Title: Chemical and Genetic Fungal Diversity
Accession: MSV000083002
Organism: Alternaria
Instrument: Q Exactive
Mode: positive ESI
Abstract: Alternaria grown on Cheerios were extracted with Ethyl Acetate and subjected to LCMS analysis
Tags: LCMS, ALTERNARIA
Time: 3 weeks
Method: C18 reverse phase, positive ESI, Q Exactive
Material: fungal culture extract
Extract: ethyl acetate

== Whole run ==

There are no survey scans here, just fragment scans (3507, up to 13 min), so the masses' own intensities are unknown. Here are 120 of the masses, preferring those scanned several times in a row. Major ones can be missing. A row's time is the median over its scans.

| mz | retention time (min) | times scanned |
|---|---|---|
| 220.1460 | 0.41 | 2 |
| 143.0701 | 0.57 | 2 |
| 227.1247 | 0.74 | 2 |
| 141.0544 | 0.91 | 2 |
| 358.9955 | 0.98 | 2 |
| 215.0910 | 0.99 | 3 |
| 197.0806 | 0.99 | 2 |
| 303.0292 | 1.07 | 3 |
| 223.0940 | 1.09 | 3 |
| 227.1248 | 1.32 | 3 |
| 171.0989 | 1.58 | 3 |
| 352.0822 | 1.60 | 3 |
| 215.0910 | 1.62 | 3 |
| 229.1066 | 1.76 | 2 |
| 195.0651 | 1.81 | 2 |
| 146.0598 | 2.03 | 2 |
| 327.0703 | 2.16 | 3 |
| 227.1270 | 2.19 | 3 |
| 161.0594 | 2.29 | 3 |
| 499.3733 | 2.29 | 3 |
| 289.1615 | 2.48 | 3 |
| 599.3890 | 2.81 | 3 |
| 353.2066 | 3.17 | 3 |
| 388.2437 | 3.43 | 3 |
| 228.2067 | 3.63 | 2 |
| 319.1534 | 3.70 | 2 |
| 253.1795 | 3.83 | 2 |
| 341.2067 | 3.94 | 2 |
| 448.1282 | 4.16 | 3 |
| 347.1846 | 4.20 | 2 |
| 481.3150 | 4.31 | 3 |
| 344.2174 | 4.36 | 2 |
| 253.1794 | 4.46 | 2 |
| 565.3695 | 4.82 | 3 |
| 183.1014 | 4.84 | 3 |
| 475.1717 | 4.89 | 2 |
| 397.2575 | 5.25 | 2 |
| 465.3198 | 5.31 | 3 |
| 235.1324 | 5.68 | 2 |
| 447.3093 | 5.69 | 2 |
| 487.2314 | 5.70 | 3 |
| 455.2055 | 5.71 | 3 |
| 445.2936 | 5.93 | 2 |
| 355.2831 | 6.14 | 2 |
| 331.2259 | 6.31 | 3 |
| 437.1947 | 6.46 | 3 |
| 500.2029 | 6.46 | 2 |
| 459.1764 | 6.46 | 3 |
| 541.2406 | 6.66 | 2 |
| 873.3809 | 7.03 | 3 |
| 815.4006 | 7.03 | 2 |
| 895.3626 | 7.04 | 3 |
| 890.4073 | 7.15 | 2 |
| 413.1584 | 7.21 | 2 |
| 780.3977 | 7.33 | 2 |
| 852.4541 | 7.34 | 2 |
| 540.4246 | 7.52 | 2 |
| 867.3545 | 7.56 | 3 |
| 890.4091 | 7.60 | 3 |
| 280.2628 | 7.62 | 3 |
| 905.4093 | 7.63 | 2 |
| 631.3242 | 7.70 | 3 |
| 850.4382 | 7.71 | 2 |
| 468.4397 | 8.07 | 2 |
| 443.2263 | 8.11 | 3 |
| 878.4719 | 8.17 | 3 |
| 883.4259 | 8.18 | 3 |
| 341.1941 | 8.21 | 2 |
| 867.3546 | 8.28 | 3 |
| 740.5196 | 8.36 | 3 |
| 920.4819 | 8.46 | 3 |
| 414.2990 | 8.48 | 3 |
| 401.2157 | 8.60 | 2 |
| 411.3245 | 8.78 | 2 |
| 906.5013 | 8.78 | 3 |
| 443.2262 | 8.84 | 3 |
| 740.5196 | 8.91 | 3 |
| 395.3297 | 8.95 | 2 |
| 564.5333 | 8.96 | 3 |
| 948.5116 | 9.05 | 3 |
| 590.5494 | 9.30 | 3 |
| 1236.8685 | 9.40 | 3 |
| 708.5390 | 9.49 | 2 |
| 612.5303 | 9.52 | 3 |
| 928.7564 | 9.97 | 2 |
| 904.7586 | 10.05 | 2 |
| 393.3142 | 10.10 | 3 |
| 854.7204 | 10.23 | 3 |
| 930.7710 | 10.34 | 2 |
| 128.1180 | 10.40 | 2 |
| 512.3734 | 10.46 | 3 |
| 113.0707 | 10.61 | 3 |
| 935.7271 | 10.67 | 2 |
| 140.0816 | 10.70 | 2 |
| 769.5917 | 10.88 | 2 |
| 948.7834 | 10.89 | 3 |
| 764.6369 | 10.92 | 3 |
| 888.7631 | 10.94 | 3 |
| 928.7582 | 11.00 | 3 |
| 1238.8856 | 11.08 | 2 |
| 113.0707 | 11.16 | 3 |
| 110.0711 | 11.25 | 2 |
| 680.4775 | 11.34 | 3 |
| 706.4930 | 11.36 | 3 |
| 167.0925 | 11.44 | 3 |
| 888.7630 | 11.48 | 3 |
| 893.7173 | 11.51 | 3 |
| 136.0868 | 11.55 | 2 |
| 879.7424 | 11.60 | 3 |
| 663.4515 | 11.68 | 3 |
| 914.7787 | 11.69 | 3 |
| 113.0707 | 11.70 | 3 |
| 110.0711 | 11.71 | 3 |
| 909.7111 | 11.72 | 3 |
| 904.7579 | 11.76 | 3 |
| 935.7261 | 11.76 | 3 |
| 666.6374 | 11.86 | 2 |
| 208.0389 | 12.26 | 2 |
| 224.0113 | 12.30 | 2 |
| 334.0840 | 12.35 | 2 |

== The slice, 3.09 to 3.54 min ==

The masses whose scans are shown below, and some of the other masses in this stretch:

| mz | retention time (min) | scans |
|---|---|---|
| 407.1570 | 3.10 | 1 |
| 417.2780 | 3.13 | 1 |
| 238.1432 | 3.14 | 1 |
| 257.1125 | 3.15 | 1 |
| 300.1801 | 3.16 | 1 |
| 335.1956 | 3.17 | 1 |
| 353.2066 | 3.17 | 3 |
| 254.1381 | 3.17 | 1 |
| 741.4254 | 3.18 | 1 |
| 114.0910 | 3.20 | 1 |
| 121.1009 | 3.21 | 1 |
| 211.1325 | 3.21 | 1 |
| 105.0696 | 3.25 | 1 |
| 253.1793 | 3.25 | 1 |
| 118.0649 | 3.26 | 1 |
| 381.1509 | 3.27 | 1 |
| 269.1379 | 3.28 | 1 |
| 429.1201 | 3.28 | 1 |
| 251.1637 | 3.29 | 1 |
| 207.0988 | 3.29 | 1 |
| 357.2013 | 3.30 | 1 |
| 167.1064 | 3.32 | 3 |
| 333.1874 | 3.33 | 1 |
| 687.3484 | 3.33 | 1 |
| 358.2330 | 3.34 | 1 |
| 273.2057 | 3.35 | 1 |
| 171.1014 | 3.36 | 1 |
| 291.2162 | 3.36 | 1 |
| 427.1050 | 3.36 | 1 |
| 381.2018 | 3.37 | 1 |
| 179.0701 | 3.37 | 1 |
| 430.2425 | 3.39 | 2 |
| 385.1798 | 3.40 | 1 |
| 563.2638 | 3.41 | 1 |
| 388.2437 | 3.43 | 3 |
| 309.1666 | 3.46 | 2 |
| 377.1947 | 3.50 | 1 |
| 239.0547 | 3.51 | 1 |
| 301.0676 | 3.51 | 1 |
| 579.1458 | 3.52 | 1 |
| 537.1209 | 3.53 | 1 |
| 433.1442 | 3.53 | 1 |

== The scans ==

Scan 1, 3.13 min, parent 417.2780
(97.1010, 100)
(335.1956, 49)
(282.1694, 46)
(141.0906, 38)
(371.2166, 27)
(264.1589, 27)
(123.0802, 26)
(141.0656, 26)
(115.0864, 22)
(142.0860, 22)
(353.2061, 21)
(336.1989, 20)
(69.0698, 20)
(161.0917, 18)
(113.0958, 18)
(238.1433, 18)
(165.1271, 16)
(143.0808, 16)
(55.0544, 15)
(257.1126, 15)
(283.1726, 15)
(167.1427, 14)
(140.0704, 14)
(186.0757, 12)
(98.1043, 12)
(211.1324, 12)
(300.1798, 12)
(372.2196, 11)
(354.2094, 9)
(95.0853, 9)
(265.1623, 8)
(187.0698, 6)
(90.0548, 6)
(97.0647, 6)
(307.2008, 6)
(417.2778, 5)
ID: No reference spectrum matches. No formula scored well. Fragments with one fitting formula: 167.1427 C11H19O+, 165.1271 C11H17O+, 161.0917 C6H13N2O3+, 143.0808 C6H11N2O2+, 142.0860 C7H12NO2+, 141.0906 C8H13O2+, 141.0656 C6H9N2O2+, 140.0704 C7H10NO2+, 123.0802 C8H11O+, 115.0864 C5H11N2O+, 113.0958 C7H13O+, 97.1010 C7H13+, 97.0647 C6H9O+, 95.0853 C7H11+, 90.0548 C3H8NO2+, 69.0698 C5H9+, 55.0544 C4H7+.

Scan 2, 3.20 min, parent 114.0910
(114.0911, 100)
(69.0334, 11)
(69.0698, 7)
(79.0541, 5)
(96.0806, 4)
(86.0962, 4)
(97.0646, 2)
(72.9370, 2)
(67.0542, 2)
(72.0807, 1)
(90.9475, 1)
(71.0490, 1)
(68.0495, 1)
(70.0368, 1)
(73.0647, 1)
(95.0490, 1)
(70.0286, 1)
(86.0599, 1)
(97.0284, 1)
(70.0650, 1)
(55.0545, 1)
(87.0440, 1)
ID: Ion formula C6H12NO+; adduct and structure open.
Peak assignments:
55.0545: C4H7+ loss of C2H5NO
67.0542: C5H7+ loss of CH5NO
68.0495: C4H6N+ loss of C2H6O
69.0334: C4H5O+ loss of C2H7N
69.0698: C5H9+ loss of CH3NO
70.0286: C3H4NO+ loss of C3H8
70.0650: C4H8N+ loss of C2H4O
71.0490: C4H7O+ loss of C2H5N
72.0807: C4H10N+ loss of C2H2O
73.0647: C4H9O+ loss of C2H3N
79.0541: C6H7+ loss of H2O + NH3
86.0599: C4H8NO+ loss of C2H4
86.0962: C5H12N+ loss of CO
96.0806: C6H10N+ loss of H2O
97.0646: C6H9O+ loss of NH3
114.0911: C6H12NO+ precursor

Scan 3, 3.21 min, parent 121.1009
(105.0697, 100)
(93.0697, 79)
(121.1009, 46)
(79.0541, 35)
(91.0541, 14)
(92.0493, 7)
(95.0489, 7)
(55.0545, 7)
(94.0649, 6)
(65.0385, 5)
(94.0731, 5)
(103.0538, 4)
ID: Ion formula C9H13+; adduct and structure open.
Peak assignments:
55.0545: C4H7+ loss of C5H6
65.0385: C5H5+ loss of C4H8
79.0541: C6H7+ loss of C3H6
91.0541: C7H7+ loss of C2H6
93.0697: C7H9+ loss of C2H4
105.0697: C8H9+ loss of CH4
121.1009: C9H13+ precursor

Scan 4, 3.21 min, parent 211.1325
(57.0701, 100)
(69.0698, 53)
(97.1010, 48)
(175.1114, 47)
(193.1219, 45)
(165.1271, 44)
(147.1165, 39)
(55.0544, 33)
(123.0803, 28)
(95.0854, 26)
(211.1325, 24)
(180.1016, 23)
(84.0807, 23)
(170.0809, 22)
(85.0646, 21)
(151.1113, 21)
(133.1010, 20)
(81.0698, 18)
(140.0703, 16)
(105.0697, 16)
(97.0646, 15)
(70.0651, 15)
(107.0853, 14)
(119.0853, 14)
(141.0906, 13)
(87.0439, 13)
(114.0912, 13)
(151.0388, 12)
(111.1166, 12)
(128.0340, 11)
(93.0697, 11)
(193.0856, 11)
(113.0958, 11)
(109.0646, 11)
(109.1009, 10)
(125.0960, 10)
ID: Precursor ion composition C12H19O3+; no structure assigned.
Peak assignments:
55.0544: C4H7+ loss of C8H12O3
57.0701: C4H9+ loss of C8H10O3
69.0698: C5H9+ loss of C7H10O3
81.0698: C6H9+ loss of C6H10O3
85.0646: C5H9O+ loss of C7H10O2
87.0439: C4H7O2+ loss of C8H12O
93.0697: C7H9+ loss of C5H10O3
95.0854: C7H11+ loss of C5H8O3
97.0646: C6H9O+ loss of C6H10O2
97.1010: C7H13+ loss of C5H6O3
105.0697: C8H9+ loss of C4H10O3
107.0853: C8H11+ loss of C4H8O3
109.0646: C7H9O+ loss of C5H10O2
109.1009: C8H13+ loss of C4H6O3
111.1166: C8H15+ loss of C4H4O3
113.0958: C7H13O+ loss of C5H6O2
119.0853: C9H11+ loss of C3H8O3
123.0803: C8H11O+ loss of C4H8O2
125.0960: C8H13O+ loss of C4H6O2
133.1010: C10H13+ loss of C2H6O3
141.0906: C8H13O2+ loss of C4H6O
147.1165: C11H15+ loss of CH2O2 + H2O
151.1113: C10H15O+ loss of C2H4O2
165.1271: C11H17O+ loss of CH2O2
175.1114: C12H15O+ loss of 2 H2O
193.1219: C12H17O2+ loss of H2O
211.1325: C12H19O3+ precursor

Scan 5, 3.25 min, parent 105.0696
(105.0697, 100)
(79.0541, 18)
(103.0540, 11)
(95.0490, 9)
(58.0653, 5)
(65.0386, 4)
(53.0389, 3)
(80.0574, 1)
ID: Ion formula C8H9+; adduct and structure open.
Peak assignments:
53.0389: C4H5+ loss of C4H4
65.0386: C5H5+ loss of C3H4
79.0541: C6H7+ loss of C2H2
105.0697: C8H9+ precursor

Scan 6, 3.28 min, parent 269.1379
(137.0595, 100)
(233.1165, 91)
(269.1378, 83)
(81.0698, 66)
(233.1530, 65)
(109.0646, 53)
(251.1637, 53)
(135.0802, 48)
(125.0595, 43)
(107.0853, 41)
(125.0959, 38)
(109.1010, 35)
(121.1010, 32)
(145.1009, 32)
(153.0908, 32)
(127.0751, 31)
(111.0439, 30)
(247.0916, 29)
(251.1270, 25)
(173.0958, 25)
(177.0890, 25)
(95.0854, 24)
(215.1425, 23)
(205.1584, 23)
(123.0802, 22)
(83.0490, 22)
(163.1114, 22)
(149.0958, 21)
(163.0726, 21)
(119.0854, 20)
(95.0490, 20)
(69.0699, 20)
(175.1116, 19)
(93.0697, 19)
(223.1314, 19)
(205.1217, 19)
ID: Ion formula C14H21O5+; adduct and structure open.
Peak assignments:
69.0699: C5H9+
81.0698: C6H9+ loss of C8H12O5
83.0490: C5H7O+ loss of C9H14O4
93.0697: C7H9+ loss of C7H12O5
95.0490: C6H7O+ loss of C8H14O4
95.0854: C7H11+ loss of C7H10O5
107.0853: C8H11+ loss of C6H10O5
109.0646: C7H9O+ loss of C7H12O4
109.1010: C8H13+ loss of C6H8O5
111.0439: C6H7O2+ loss of C8H14O3
119.0854: C9H11+ loss of C5H10O5
121.1010: C9H13+ loss of C5H8O5
123.0802: C8H11O+ loss of C6H10O4
125.0595: C7H9O2+ loss of C7H12O3
125.0959: C8H13O+ loss of C6H8O4
127.0751: C7H11O2+ loss of C7H10O3
135.0802: C9H11O+ loss of C5H10O4
137.0595: C8H9O2+ loss of C6H12O3
145.1009: C11H13+ loss of C3H8O5
149.0958: C10H13O+ loss of C4H8O4
153.0908: C9H13O2+ loss of C5H8O3
163.1114: C11H15O+ loss of C3H6O4
173.0958: C12H13O+
175.1116: C12H15O+ loss of C2H6O4
205.1217: C13H17O2+ loss of CH2O2 + H2O
233.1165: C14H17O3+ loss of 2 H2O
251.1270: C14H19O4+ loss of H2O
269.1378: C14H21O5+ precursor

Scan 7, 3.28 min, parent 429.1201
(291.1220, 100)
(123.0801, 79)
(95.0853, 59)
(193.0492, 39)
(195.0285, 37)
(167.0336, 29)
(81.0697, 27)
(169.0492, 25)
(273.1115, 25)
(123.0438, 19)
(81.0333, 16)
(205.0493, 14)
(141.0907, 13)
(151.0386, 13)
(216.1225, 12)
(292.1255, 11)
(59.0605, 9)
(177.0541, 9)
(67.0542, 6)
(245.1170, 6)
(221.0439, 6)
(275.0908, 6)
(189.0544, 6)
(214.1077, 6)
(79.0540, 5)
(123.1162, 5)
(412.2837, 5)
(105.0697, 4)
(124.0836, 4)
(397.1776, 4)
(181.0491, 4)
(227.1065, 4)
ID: C19H25O9S+; most likely C19H24O9S as [M+H]+. No structure assigned. Likely class: Macrolides and analogues.
Peak assignments:
67.0542: C5H7+
79.0540: C6H7+
81.0333: C5H5O+
81.0697: C6H9+
95.0853: C7H11+
105.0697: C8H9+
123.0438: C7H7O2+
123.0801: C8H11O+
123.1162: C9H15+
141.0907: C8H13O2+
151.0386: C8H7O3+
167.0336: C8H7O4+
169.0492: C8H9O4+
177.0541: C10H9O3+
181.0491: C9H9O4+
189.0544: C11H9O3+
193.0492: C10H9O4+
195.0285: C9H7O5+
205.0493: C11H9O4+
221.0439: C11H9O5+
227.1065: C15H15O2+
245.1170: C15H17O3+ loss of C4H8O6S
273.1115: C16H17O4+ loss of C3H8O5S
275.0908: C15H15O5+ loss of C4H10O4S
291.1220: C16H19O5+ loss of C3H6O4S

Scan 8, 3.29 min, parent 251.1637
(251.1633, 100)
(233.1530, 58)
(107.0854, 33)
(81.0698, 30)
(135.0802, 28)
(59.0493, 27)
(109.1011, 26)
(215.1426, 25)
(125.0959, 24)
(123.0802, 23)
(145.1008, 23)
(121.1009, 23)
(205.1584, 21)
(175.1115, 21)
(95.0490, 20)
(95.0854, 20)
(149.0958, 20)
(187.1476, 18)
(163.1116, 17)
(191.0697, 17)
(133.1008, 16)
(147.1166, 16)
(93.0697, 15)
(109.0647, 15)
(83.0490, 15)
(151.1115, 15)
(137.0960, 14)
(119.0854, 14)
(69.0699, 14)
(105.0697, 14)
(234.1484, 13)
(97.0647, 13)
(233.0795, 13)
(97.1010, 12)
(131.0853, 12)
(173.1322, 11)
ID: Ion formula C15H23O3+; adduct and structure open.
Peak assignments:
59.0493: C3H7O+ loss of C12H16O2
69.0699: C5H9+ loss of C10H14O3
81.0698: C6H9+ loss of C9H14O3
83.0490: C5H7O+ loss of C10H16O2
93.0697: C7H9+ loss of C8H14O3
95.0490: C6H7O+ loss of C9H16O2
95.0854: C7H11+ loss of C8H12O3
97.0647: C6H9O+ loss of C9H14O2
97.1010: C7H13+ loss of C8H10O3
105.0697: C8H9+ loss of C7H14O3
107.0854: C8H11+ loss of C7H12O3
109.0647: C7H9O+ loss of C8H14O2
109.1011: C8H13+ loss of C7H10O3
119.0854: C9H11+ loss of C6H12O3
121.1009: C9H13+ loss of C6H10O3
123.0802: C8H11O+ loss of C7H12O2
125.0959: C8H13O+ loss of C7H10O2
131.0853: C10H11+ loss of C5H12O3
133.1008: C10H13+ loss of C5H10O3
135.0802: C9H11O+ loss of C6H12O2
137.0960: C9H13O+ loss of C6H10O2
145.1008: C11H13+ loss of C4H10O3
147.1166: C11H15+ loss of C4H8O3
149.0958: C10H13O+ loss of C5H10O2
151.1115: C10H15O+ loss of C5H8O2
163.1116: C11H15O+ loss of C4H8O2
173.1322: C13H17+ loss of C2H6O3
175.1115: C12H15O+ loss of C3H8O2
187.1476: C14H19+ loss of CH2O2 + H2O
205.1584: C14H21O+ loss of CH2O2
215.1426: C15H19O+ loss of 2 H2O
233.1530: C15H21O2+ loss of H2O
251.1633: C15H23O3+ precursor

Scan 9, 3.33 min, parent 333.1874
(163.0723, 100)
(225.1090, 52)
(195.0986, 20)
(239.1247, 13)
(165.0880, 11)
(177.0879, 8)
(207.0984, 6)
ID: C12H25N6O5+; most likely C12H24N6O5 as [M+H]+. No structure assigned.
Possible structures for C12H24N6O5 [M+H]+ (probability):
COCN(COC)c1nc(NCO)nc(N(COC)COC)n1 (47%)
COCNc1nc(N(CO)COC)nc(N(COC)COC)n1 (30%)
other (23%)
Peak assignments:
163.0723: C6H7N6+
165.0880: C6H9N6+
177.0879: C7H9N6+
239.1247: C9H15N6O2+

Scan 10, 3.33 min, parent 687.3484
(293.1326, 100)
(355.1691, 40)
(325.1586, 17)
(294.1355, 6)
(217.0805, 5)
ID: Comes out with scan 9, and the two masses fit one molecule, C12H24N6O5, as [M+H]+ there and [2M+Na]+ here. That would make the ion C24H48N12NaO10+.

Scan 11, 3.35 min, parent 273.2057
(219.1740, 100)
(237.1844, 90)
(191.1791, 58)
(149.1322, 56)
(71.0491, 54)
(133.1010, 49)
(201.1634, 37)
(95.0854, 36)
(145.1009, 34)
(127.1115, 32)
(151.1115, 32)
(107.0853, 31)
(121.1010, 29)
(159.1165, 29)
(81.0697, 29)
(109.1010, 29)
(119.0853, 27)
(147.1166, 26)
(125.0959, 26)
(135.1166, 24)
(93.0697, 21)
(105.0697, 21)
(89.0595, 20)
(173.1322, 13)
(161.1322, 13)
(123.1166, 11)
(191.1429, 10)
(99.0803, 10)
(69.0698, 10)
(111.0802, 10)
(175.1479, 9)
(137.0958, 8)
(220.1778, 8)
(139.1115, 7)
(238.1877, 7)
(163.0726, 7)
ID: C15H29O4+; most likely C15H28O4 as [M+H]+. No structure assigned.
Peak assignments:
69.0698: C5H9+
71.0491: C4H7O+
81.0697: C6H9+ loss of C9H20O4
93.0697: C7H9+
95.0854: C7H11+ loss of C8H18O4
99.0803: C6H11O+ loss of C9H18O3
105.0697: C8H9+
107.0853: C8H11+
109.1010: C8H13+ loss of C7H16O4
111.0802: C7H11O+ loss of C8H18O3
119.0853: C9H11+
121.1010: C9H13+
123.1166: C9H15+ loss of C6H14O4
125.0959: C8H13O+ loss of C7H16O3
127.1115: C8H15O+ loss of C7H14O3
133.1010: C10H13+
135.1166: C10H15+
137.0958: C9H13O+
139.1115: C9H15O+ loss of C6H14O3
145.1009: C11H13+
147.1166: C11H15+
149.1322: C11H17+
159.1165: C12H15+
161.1322: C12H17+
173.1322: C13H17+
175.1479: C13H19+
191.1429: C13H19O+
191.1791: C14H23+
201.1634: C15H21+
219.1740: C15H23O+ loss of 3 H2O
237.1844: C15H25O2+ loss of 2 H2O

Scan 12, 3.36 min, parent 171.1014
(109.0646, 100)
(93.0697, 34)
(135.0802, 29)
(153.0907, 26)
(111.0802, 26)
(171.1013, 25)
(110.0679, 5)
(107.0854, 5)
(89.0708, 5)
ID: Level 3: related to the [M+H]+ ion of a known compound, CC=CC(CC(=O)O)CC(=O)O, with +CH2 -O (-1.9793 Da). Formula C9H14O3, [M+H]+. The formula is firmer than the structure.
Peak assignments:
93.0697: C7H9+ loss of C2H6O3
107.0854: C8H11+ loss of CH2O2 + H2O
109.0646: C7H9O+ loss of C2H6O2
111.0802: C7H11O+ loss of C2H4O2
135.0802: C9H11O+ loss of 2 H2O
153.0907: C9H13O2+ loss of H2O
171.1013: C9H15O3+ precursor

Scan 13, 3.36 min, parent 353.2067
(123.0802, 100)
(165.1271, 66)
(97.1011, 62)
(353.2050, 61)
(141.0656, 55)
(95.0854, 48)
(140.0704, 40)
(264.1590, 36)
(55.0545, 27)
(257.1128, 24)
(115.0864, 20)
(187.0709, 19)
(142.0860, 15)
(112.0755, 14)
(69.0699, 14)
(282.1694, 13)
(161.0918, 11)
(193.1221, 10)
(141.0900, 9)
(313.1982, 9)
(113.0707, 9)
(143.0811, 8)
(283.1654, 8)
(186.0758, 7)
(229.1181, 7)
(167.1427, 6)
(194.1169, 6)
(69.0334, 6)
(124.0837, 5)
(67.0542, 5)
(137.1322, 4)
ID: Ion formula C18H29N2O5+; adduct and structure open.
Peak assignments:
55.0545: C4H7+
67.0542: C5H7+
69.0334: C4H5O+
69.0699: C5H9+
95.0854: C7H11+
97.1011: C7H13+
112.0755: C6H10NO+
113.0707: C5H9N2O+
115.0864: C5H11N2O+
123.0802: C8H11O+
137.1322: C10H17+
140.0704: C7H10NO2+
141.0656: C6H9N2O2+
141.0900: C8H13O2+
142.0860: C7H12NO2+
143.0811: C6H11N2O2+
161.0918: C6H13N2O3+ loss of C12H16O2
165.1271: C11H17O+ loss of C7H12N2O4
167.1427: C11H19O+ loss of C7H10N2O4
186.0758: C8H12NO4+ loss of C10H17NO
187.0709: C7H11N2O4+ loss of C11H18O
193.1221: C12H17O2+ loss of C6H12N2O3
194.1169: C11H16NO2+ loss of C7H13NO3
229.1181: C10H17N2O4+ loss of C8H12O
257.1128: C11H17N2O5+ loss of C7H12
264.1590: C15H22NO3+ loss of C3H7NO2
282.1694: C15H24NO4+ loss of C3H5NO
283.1654: C14H23N2O4+ loss of C4H6O
353.2050: C18H29N2O5+ precursor

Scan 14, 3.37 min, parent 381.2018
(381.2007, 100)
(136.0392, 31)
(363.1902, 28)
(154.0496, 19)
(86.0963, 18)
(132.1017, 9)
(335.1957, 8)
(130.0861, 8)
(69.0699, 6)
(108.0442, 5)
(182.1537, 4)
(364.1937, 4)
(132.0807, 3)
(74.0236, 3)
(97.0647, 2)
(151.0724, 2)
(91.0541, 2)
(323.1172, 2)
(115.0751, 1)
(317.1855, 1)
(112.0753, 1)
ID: Ion C19H29N2O6+; neutral C19H28N2O6, RDBE 7; structure open.
Peak assignments:
69.0699: C5H9+
74.0236: C2H4NO2+
86.0963: C5H12N+
91.0541: C7H7+
97.0647: C6H9O+
108.0442: C6H6NO+
112.0753: C6H10NO+
115.0751: C6H11O2+
130.0861: C6H12NO2+
132.0807: C9H10N+
132.1017: C6H14NO2+
136.0392: C7H6NO2+
154.0496: C7H8NO3+
182.1537: C11H20NO+ loss of C8H9NO5
317.1855: C18H25N2O3+ loss of CH2O2 + H2O
335.1957: C18H27N2O4+ loss of CH2O2
363.1902: C19H27N2O5+ loss of H2O
381.2007: C19H29N2O6+ precursor

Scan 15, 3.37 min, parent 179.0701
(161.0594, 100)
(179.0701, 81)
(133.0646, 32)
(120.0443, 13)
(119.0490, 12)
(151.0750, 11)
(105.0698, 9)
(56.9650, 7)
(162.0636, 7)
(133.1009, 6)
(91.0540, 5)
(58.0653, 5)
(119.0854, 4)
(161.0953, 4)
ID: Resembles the [M+H-H2O]+ spectrum of 3,4-dihydroxyphenylglycol (OCC(O)c1ccc(O)c(O)c1, m/z 153.0546); the precursor differs by +C2H2. Ion formula C10H11O3+. Treat the relationship as a lead only.
Peak assignments:
105.0698: C8H9+ loss of C2H2O3
119.0490: C8H7O+ loss of C2H4O2
133.0646: C9H9O+ loss of CH2O2
151.0750: C9H11O2+ loss of CO
161.0594: C10H9O2+ loss of H2O
179.0701: C10H11O3+ precursor

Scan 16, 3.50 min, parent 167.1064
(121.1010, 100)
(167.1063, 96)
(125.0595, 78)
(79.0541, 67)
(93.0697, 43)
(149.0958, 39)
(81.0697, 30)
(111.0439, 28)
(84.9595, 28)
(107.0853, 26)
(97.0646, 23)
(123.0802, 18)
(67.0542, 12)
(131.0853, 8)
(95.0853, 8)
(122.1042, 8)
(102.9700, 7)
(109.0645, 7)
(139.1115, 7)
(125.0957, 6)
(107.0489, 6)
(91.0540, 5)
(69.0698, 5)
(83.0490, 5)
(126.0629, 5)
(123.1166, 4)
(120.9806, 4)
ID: Ion formula C10H15O2+; adduct and structure open.
Peak assignments:
67.0542: C5H7+ loss of C5H8O2
69.0698: C5H9+ loss of C5H6O2
79.0541: C6H7+ loss of C4H8O2
81.0697: C6H9+ loss of C4H6O2
83.0490: C5H7O+ loss of C5H8O
91.0540: C7H7+ loss of C3H8O2
93.0697: C7H9+ loss of C3H6O2
95.0853: C7H11+ loss of C3H4O2
97.0646: C6H9O+ loss of C4H6O
107.0489: C7H7O+ loss of C3H8O
107.0853: C8H11+ loss of C2H4O2
109.0645: C7H9O+ loss of C3H6O
111.0439: C6H7O2+ loss of C4H8
121.1010: C9H13+ loss of CH2O2
123.0802: C8H11O+ loss of C2H4O
123.1166: C9H15+ loss of CO2
125.0595: C7H9O2+ loss of C3H6
125.0957: C8H13O+ loss of C2H2O
131.0853: C10H11+ loss of 2 H2O
139.1115: C9H15O+ loss of CO
149.0958: C10H13O+ loss of H2O
167.1063: C10H15O2+ precursor

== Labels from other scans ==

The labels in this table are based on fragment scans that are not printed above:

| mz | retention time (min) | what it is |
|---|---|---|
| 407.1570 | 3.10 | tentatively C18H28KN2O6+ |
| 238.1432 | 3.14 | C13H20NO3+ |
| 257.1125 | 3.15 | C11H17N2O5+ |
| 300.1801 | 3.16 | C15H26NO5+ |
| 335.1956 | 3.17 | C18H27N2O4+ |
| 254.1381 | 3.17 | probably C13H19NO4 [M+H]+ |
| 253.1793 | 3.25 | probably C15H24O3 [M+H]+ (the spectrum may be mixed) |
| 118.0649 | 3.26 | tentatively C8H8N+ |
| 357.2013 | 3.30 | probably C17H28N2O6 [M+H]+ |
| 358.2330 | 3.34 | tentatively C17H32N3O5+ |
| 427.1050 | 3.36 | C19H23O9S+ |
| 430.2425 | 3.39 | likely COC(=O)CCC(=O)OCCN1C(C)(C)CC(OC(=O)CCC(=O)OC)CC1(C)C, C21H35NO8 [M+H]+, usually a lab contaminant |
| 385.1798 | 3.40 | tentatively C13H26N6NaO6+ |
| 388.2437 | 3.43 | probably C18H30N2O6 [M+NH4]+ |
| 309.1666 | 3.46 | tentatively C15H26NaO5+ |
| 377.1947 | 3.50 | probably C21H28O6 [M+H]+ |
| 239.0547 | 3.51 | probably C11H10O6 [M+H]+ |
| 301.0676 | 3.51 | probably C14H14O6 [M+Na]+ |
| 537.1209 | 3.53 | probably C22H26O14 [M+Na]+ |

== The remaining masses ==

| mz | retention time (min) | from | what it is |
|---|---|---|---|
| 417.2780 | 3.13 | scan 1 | no label |
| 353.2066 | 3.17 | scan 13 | C18H29N2O5+ |
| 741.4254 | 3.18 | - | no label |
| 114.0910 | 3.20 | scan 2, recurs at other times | C6H12NO+ (perhaps background, or a peak's tail) |
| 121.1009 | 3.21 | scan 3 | C9H13+ |
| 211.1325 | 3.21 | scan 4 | C12H19O3+ |
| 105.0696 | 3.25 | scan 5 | C8H9+ |
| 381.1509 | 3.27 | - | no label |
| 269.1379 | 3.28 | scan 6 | C14H21O5+ |
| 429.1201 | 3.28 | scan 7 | probably C19H24O9S [M+H]+ |
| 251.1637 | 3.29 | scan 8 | C15H23O3+ |
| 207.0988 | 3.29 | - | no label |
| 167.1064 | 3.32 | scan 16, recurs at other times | C10H15O2+ (perhaps background, or a peak's tail) |
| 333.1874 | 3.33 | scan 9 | probably C12H24N6O5 [M+H]+ |
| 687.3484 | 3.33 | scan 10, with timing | probably [2M+Na]+ of the molecule that gives 333.1874 (C12H24N6O5) |
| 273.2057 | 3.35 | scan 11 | probably C15H28O4 [M+H]+ |
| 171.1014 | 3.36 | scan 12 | probably C9H14O3 [M+H]+ |
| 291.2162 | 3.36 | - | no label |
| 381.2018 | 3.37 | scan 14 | C19H29N2O6+ |
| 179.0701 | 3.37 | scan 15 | C10H11O3+ |
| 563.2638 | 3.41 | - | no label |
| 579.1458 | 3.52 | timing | probably [2M+Na]+ of the molecule that gives 301.0676 (C14H14O6) |
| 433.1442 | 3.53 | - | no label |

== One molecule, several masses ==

- At 3.33 min, 2 masses probably come from one molecule, C12H24N6O5: 333.1874 [M+H]+ and 687.3484 [2M+Na]+.
- At 3.51 min, 2 masses probably come from one molecule, C14H14O6: 301.0676 [M+Na]+ and 579.1458 [2M+Na]+.